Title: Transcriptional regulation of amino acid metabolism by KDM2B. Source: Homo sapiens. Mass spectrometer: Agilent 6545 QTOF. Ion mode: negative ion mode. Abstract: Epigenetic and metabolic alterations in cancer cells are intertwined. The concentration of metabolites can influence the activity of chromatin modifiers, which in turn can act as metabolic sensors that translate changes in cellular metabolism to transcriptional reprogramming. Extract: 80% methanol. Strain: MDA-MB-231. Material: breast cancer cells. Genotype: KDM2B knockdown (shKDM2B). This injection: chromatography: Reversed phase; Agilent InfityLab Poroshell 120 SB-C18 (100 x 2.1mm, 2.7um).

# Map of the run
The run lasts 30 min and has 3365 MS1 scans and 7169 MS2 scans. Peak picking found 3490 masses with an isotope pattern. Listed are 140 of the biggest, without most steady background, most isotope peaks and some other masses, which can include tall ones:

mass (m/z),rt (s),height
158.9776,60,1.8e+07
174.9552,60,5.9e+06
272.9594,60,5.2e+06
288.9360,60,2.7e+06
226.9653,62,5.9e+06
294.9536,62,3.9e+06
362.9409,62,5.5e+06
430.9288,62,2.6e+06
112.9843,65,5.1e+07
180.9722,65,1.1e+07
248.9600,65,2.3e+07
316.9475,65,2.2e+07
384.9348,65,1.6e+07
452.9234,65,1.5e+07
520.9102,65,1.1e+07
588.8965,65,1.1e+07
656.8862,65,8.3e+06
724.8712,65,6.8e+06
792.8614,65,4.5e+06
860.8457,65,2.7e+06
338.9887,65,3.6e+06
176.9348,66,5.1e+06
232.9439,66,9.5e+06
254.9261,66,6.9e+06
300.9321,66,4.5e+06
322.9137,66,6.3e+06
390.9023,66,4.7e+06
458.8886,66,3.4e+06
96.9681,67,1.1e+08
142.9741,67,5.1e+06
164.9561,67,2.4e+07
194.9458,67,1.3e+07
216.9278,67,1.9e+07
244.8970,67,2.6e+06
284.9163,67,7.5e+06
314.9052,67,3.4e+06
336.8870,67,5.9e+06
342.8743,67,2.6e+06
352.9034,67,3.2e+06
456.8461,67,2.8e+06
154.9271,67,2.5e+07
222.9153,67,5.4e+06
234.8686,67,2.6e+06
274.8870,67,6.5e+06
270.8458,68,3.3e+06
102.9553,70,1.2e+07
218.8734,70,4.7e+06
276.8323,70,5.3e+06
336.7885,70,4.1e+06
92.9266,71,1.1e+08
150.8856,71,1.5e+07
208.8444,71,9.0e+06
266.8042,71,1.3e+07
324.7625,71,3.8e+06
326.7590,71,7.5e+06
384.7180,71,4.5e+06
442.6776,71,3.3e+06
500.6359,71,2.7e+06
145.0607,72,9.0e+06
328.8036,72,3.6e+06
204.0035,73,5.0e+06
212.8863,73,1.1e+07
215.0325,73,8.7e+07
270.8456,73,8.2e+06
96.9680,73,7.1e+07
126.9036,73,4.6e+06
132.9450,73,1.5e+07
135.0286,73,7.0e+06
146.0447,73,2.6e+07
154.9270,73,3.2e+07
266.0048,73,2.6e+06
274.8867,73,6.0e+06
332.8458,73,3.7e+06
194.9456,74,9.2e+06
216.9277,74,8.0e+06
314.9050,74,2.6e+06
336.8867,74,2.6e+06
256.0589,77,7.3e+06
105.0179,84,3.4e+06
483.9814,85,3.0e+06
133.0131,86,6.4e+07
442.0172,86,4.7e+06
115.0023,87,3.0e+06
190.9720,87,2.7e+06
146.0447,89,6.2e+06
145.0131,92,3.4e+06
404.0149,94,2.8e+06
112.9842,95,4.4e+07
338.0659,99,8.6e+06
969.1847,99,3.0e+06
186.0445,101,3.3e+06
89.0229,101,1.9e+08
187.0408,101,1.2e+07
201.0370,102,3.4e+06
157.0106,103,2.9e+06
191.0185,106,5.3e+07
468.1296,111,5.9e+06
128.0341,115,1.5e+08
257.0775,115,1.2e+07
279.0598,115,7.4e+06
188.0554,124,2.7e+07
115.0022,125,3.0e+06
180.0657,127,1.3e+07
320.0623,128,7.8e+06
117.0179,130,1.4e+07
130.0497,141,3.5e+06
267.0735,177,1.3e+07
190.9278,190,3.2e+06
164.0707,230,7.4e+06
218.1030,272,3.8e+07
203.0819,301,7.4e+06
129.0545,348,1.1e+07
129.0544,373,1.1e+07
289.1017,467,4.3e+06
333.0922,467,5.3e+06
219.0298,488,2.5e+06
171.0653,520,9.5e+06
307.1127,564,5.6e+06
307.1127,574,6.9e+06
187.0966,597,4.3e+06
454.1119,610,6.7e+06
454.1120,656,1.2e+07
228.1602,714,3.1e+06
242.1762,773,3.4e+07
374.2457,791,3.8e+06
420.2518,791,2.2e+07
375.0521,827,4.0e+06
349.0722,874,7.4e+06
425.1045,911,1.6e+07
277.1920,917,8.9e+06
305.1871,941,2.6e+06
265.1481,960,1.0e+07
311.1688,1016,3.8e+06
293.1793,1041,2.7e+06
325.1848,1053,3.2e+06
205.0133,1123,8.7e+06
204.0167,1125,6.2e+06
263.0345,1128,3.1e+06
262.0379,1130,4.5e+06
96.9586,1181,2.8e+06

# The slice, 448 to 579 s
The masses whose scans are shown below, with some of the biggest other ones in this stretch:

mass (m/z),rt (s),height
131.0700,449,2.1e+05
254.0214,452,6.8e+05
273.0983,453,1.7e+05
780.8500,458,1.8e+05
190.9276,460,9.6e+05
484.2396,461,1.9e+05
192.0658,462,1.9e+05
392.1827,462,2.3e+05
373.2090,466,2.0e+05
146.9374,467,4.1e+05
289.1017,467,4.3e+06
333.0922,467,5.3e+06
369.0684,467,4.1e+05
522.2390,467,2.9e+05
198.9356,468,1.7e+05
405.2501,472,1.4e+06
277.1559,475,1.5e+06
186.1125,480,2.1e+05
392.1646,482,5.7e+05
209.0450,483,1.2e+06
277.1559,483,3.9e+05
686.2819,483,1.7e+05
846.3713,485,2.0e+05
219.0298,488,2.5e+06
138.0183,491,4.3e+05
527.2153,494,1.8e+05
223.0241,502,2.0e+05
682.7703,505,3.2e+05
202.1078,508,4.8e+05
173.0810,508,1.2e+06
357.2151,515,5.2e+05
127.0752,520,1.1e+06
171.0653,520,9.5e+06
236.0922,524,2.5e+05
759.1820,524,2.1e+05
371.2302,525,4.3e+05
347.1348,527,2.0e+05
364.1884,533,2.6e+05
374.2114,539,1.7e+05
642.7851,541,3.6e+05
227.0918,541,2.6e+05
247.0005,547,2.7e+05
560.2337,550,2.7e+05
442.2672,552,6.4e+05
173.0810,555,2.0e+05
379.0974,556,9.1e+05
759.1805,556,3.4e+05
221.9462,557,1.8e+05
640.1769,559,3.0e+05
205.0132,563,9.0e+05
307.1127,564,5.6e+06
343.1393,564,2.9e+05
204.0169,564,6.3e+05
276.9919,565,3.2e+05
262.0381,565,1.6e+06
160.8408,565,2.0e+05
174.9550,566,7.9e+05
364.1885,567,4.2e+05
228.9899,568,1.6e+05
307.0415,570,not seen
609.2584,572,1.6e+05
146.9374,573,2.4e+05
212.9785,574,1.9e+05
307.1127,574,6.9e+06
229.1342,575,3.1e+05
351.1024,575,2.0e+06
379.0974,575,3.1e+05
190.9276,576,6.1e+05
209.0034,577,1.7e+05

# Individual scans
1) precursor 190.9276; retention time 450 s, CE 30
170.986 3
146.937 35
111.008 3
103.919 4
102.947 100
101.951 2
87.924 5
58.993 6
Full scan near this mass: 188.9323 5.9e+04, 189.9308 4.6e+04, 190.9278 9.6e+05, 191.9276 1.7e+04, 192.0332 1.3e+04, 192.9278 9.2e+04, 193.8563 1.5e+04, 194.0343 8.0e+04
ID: Reads as inorganic or metal-containing ion. (p = 0.80)

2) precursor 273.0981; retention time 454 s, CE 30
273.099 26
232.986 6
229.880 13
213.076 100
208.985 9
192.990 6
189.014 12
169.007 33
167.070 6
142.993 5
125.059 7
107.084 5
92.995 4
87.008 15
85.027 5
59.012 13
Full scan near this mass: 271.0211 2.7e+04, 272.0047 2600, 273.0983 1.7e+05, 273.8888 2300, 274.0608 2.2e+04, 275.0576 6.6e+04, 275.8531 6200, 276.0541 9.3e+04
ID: Ion formula C12H17O7-; adduct and structure open. (p = 0.98).
Peak assignments:
  87.008 C3H3O3-
  125.059 C7H9O2-
  167.070 C9H11O3-
  213.076 C10H13O5-

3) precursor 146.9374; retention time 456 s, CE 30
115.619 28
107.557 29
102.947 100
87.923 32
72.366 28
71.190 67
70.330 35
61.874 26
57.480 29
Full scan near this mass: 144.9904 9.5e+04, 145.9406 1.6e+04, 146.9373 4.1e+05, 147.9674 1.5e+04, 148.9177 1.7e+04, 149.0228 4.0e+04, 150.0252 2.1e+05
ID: Reads as iron adduct ion (FeC2H3O4-). (p = 0.96)

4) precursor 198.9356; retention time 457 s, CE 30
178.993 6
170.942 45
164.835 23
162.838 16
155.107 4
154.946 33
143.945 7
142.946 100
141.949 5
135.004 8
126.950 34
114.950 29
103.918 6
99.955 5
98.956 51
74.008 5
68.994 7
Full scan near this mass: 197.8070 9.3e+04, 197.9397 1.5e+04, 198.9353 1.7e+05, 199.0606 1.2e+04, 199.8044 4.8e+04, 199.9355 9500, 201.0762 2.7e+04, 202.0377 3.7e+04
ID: Reads as inorganic or metal-containing ion. (p = 0.80)

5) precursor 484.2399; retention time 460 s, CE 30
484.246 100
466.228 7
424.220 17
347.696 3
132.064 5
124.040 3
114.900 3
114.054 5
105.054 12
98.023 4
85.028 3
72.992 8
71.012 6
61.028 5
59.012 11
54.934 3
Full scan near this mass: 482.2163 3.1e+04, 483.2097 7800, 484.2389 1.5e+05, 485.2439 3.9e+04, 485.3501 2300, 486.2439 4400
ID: Formula candidates: C27H32F2N3O3- 0.16.

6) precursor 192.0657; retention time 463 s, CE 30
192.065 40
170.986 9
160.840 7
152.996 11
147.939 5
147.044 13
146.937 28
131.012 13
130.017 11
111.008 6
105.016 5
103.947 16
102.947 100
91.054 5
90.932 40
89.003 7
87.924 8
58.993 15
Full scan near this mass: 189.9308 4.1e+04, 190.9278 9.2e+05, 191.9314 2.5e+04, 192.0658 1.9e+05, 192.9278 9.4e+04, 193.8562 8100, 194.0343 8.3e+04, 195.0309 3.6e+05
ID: Neutral losses: CH3NO to 147.044.

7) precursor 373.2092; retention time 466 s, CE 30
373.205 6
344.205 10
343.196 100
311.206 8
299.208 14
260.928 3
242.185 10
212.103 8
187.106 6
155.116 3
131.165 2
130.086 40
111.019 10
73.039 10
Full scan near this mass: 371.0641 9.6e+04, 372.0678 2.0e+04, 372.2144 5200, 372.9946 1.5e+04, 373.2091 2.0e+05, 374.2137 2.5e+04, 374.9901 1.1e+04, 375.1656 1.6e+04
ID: C16H29N4O6-; most likely C16H30N4O6 as [M-H]-. No structure assigned. (p = 0.92).
Peak assignments:
  111.019 C4H3N2O2-
  130.086 C6H12NO2-
  187.106 C8H15N2O3-
  212.103 C9H14N3O3-
  242.185 C12H24N3O2-
  311.206 C15H27N4O3-
  343.196 C15H27N4O5-
  373.205 C16H29N4O6- precursor

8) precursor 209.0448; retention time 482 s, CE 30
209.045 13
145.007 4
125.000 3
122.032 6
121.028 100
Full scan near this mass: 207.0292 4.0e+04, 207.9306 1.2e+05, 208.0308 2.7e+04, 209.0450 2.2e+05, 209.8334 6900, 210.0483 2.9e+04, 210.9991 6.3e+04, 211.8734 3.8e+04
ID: C10H9O5-; most likely C10H10O5 as [M-H]-. No structure assigned. (p = 0.96). Likely class: Benzene and substituted derivatives.
Chance of each structure for C10H10O5 [M-H]-:
  4-[(2-hydroxyethoxy)carbonyl]benzoic acid, O=C(O)c1ccc(C(=O)OCCO)cc1, p=0.48
  other, p=0.52
Peak assignments:
  121.028 C7H5O2-
  209.045 C10H9O5- precursor

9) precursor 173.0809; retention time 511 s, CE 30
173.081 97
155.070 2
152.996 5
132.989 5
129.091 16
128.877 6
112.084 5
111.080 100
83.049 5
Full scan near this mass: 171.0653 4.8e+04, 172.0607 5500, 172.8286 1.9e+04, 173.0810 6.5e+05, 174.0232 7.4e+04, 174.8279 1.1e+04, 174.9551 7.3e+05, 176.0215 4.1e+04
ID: C8H13O4-; most likely C8H14O4 as [M-H]-. No structure assigned. (p = 0.90).
Chance of each structure for C8H14O4 [M-H]-:
  Suberic acid, O=C(O)CCCCCCC(=O)O, p=0.23
  other, p=0.77
Peak assignments:
  83.049 C5H7O-
  111.080 C7H11O-
  129.091 C7H13O2-
  173.081 C8H13O4- precursor

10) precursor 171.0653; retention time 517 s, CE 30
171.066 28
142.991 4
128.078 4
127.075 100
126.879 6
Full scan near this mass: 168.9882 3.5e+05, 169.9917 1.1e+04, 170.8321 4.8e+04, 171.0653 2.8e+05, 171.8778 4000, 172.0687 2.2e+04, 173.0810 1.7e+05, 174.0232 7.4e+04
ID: C8H11O4-; most likely C8H12O4 as [M-H]-. No structure assigned. (p = 0.99).
Chance of each structure for C8H12O4 [M-H]-:
  1,4-Cyclohexanedicarboxylic acid, O=C(O)C1CCC(C(=O)O)CC1, p=0.31
  1,3-Cyclohexanedicarboxylic acid, O=C(O)C1CCCC(C(=O)O)C1, p=0.06
  cyclohexane-1,1-dicarboxylic acid, O=C(O)C1(C(=O)O)CCCCC1, p=0.05
  1,2-Cyclohexanedicarboxylic acid, O=C(O)C1CCCCC1C(=O)O, p=0.04
  other, p=0.54
Peak assignments:
  127.075 C7H11O2-
  171.066 C8H11O4- precursor

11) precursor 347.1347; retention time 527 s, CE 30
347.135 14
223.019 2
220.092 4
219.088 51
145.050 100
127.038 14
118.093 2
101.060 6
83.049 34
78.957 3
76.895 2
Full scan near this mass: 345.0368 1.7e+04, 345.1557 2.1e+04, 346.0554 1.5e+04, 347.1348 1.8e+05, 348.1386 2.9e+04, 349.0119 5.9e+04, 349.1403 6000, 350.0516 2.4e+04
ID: Ion formula C15H23O9-; adduct and structure open. (p = 0.98).
Peak assignments:
  83.049 C5H7O-
  101.060 C5H9O2-
  127.038 C6H7O3-
  145.050 C6H9O4-
  347.135 C15H23O9- precursor

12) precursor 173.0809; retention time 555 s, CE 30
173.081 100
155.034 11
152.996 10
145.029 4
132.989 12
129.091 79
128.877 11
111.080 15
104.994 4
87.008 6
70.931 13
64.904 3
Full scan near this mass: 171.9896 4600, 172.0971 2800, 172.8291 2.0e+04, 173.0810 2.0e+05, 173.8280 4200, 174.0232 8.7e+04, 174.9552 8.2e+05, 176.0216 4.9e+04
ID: C8H13O4-; most likely C8H14O4 as [M-H]-. No structure assigned. (p = 0.97). Likely class: Fatty Acyls.
Chance of each structure for C8H14O4 [M-H]-:
  2-Propylglutaric acid, CCCC(CCC(=O)O)C(=O)O, p=0.06
  3-ethyl-3-methylpentanedioic acid, CCC(C)(CC(=O)O)CC(=O)O, p=0.04
  other, p=0.90
Peak assignments:
  87.008 C3H3O3-
  111.080 C7H11O-
  129.091 C7H13O2-
  173.081 C8H13O4- precursor

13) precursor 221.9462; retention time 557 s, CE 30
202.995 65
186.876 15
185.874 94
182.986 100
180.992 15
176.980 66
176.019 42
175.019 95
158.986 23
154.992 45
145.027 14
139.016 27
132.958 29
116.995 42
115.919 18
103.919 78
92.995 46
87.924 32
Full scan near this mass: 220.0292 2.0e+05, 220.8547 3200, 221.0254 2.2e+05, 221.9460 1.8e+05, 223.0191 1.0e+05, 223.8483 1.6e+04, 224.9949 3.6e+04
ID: Reads as inorganic or metal-containing ion. (p = 0.80)

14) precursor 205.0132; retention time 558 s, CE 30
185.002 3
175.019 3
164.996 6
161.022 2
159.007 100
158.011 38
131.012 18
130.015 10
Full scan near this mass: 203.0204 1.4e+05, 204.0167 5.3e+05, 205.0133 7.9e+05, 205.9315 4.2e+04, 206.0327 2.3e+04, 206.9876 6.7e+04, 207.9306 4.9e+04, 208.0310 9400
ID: Tentative composition C10H5O5-. This ion alone may not settle the call. (p = 0.73)

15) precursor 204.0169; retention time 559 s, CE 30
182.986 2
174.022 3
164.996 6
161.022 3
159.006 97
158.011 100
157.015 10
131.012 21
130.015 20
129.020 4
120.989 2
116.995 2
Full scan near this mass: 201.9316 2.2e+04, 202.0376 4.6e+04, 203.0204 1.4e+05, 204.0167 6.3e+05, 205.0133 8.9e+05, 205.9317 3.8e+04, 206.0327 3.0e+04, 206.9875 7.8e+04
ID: Neutral losses: CH2O2 to 158.011, C2H2O3 to 130.015.

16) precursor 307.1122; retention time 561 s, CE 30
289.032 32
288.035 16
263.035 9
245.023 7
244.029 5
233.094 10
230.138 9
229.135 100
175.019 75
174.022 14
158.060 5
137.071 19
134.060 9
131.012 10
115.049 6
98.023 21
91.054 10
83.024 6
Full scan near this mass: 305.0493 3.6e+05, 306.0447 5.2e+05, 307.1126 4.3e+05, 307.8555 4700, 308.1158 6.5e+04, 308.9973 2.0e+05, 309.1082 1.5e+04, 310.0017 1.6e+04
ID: Ion formula C15H19N2O3S-; adduct and structure open.

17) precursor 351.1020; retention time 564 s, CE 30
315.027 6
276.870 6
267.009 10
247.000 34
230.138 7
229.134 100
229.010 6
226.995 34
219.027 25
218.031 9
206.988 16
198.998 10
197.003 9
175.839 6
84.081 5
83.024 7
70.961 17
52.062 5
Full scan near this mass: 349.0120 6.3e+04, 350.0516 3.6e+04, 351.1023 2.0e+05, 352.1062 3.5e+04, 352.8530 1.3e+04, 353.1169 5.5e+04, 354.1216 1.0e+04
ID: Ion formula C16H19N2O5S-; adduct and structure open. A better scan would help confirm this.

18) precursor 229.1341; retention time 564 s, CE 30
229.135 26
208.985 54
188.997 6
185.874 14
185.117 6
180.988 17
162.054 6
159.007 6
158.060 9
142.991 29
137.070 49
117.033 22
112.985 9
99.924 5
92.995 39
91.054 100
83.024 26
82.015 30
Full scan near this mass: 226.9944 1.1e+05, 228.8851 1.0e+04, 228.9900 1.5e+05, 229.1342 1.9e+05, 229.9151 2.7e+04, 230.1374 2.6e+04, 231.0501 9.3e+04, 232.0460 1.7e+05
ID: Tentative composition C14H17N2O-. The call may need more than this one scan. (p = 0.81).
Peak assignments:
  83.024 C3H3N2O-
  91.054 C7H7-
  117.033 C8H5O-
  137.070 C7H9N2O-
  158.060 C10H8NO-
  229.135 C14H17N2O- precursor

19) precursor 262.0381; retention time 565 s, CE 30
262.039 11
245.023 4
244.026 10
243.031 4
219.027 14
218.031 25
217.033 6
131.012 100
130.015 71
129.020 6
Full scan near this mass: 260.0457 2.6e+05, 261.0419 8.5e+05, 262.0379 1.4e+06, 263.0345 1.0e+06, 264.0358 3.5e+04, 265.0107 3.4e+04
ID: Reads as metal adduct ion. (p = 0.60)

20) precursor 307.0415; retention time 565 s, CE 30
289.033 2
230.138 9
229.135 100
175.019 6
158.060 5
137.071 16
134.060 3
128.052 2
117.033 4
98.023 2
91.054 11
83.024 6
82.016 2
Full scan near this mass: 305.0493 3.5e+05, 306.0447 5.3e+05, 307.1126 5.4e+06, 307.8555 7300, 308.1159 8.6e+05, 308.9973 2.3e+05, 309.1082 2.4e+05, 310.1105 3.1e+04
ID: Unknown.

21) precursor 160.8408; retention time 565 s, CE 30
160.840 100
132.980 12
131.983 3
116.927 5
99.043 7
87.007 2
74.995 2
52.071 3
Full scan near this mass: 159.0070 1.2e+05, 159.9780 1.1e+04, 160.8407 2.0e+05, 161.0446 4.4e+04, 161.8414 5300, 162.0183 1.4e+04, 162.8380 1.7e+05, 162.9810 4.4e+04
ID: Reads as inorganic or metal-containing ion. A better scan would help confirm this. (p = 0.78)

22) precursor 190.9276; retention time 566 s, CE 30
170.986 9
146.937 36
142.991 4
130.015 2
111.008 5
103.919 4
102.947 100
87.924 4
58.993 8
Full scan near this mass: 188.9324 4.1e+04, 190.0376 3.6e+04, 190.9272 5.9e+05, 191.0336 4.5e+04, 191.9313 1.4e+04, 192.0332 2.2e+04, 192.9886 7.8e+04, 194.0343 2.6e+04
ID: Reads as inorganic or metal-containing ion. (p = 0.80)

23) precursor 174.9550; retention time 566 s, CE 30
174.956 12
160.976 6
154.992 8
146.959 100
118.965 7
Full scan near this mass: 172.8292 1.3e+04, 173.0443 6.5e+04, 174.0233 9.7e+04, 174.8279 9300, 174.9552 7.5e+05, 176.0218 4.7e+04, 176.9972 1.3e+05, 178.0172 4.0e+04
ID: Reads as calcium adduct ion (CaC3H3O6-). A better scan would help confirm this. (p = 0.85)

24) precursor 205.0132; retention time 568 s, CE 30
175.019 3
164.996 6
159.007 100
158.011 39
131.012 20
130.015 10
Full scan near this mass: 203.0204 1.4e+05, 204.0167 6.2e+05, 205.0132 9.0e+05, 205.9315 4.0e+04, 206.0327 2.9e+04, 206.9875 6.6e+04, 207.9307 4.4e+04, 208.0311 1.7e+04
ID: Tentative composition C10H5O5-. This ion alone may not settle the call. (p = 0.60)

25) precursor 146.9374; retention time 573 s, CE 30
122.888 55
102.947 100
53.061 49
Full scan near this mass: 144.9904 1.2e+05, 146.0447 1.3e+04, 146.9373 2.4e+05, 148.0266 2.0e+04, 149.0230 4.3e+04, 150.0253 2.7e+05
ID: Reads as inorganic or metal-containing ion. A better scan would help confirm this. (p = 0.78)

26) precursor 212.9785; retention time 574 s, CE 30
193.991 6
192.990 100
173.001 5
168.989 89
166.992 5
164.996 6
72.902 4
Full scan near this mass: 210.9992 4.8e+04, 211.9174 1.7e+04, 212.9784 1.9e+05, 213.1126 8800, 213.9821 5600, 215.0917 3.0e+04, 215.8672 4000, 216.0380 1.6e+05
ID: Ion formula C4F7O2-; adduct and structure open.

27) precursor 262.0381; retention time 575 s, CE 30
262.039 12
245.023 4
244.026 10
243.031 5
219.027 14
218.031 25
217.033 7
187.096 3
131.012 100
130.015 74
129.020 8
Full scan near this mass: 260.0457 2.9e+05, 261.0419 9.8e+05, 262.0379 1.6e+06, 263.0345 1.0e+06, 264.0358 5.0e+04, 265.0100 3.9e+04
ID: Reads as metal adduct ion. (p = 0.60)

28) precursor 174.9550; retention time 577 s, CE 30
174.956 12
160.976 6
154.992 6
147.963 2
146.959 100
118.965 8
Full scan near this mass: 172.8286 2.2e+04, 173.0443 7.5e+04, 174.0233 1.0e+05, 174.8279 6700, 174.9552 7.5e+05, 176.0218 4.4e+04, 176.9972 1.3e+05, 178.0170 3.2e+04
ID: Reads as calcium adduct ion (CaC3H3O6-). A better scan would help confirm this. (p = 0.86)

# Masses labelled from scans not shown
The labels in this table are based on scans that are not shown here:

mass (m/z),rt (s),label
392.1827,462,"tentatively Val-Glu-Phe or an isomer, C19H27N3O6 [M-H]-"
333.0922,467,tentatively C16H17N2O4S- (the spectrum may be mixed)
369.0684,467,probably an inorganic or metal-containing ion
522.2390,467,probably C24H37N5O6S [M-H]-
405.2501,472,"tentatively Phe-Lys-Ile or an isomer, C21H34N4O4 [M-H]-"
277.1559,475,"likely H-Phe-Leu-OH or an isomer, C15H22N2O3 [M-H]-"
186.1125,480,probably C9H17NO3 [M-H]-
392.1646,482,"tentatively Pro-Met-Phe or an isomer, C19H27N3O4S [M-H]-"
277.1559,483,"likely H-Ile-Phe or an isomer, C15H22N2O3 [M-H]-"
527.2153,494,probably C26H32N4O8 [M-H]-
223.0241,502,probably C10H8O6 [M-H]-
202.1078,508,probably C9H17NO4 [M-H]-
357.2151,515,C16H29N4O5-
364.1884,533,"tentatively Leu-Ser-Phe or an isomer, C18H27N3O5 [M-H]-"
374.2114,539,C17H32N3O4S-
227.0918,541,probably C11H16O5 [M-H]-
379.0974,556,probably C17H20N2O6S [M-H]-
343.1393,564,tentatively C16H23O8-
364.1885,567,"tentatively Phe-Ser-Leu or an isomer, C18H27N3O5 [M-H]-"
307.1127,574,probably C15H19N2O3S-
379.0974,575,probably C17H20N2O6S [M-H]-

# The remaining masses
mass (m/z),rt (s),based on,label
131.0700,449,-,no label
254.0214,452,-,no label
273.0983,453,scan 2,C12H17O7-
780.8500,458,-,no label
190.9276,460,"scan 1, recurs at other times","probably an inorganic or metal-containing ion (perhaps background, or a peak's tail)"
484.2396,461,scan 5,no label
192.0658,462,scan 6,no label
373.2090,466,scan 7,probably C16H30N4O6 [M-H]-
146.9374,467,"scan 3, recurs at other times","probably an iron adduct ion (perhaps background, or a peak's tail)"
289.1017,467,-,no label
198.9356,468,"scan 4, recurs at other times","probably an inorganic or metal-containing ion (perhaps background, or a peak's tail)"
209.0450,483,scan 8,probably C10H10O5 [M-H]-
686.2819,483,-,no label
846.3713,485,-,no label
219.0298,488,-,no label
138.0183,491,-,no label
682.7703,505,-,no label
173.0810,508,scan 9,probably C8H14O4 [M-H]-
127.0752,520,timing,probably an in-source fragment of the molecule that gives 171.0653 (C8H12O4)
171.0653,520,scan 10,probably C8H12O4 [M-H]-
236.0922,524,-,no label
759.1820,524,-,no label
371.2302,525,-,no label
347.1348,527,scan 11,C15H23O9-
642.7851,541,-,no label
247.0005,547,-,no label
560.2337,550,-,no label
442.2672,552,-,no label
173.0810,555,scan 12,probably C8H14O4 [M-H]-
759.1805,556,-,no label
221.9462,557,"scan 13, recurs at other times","probably an inorganic or metal-containing ion (perhaps background, or a peak's tail)"
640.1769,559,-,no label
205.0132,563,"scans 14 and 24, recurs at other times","tentatively C10H5O5- (perhaps background, or a peak's tail)"
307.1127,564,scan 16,probably C15H19N2O3S-
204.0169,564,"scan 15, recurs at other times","no label (perhaps background, or a peak's tail)"
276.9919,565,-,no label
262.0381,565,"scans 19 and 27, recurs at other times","probably a metal adduct ion (perhaps background, or a peak's tail)"
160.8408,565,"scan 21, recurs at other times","probably an inorganic or metal-containing ion (perhaps background, or a peak's tail)"
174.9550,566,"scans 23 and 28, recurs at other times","probably a calcium adduct ion (perhaps background, or a peak's tail)"
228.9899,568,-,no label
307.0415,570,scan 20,no label
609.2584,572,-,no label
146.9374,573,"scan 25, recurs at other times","probably an inorganic or metal-containing ion (perhaps background, or a peak's tail)"
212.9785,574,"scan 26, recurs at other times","probably C4F7O2- (perhaps background, or a peak's tail)"
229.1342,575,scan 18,tentatively C14H17N2O-
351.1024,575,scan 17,probably C16H19N2O5S-
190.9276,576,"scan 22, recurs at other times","probably an inorganic or metal-containing ion (perhaps background, or a peak's tail)"
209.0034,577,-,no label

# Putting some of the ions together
- At 520 s, 2 masses probably come from one molecule, C8H12O4: 171.0653 [M-H]- and 127.0752 fragment.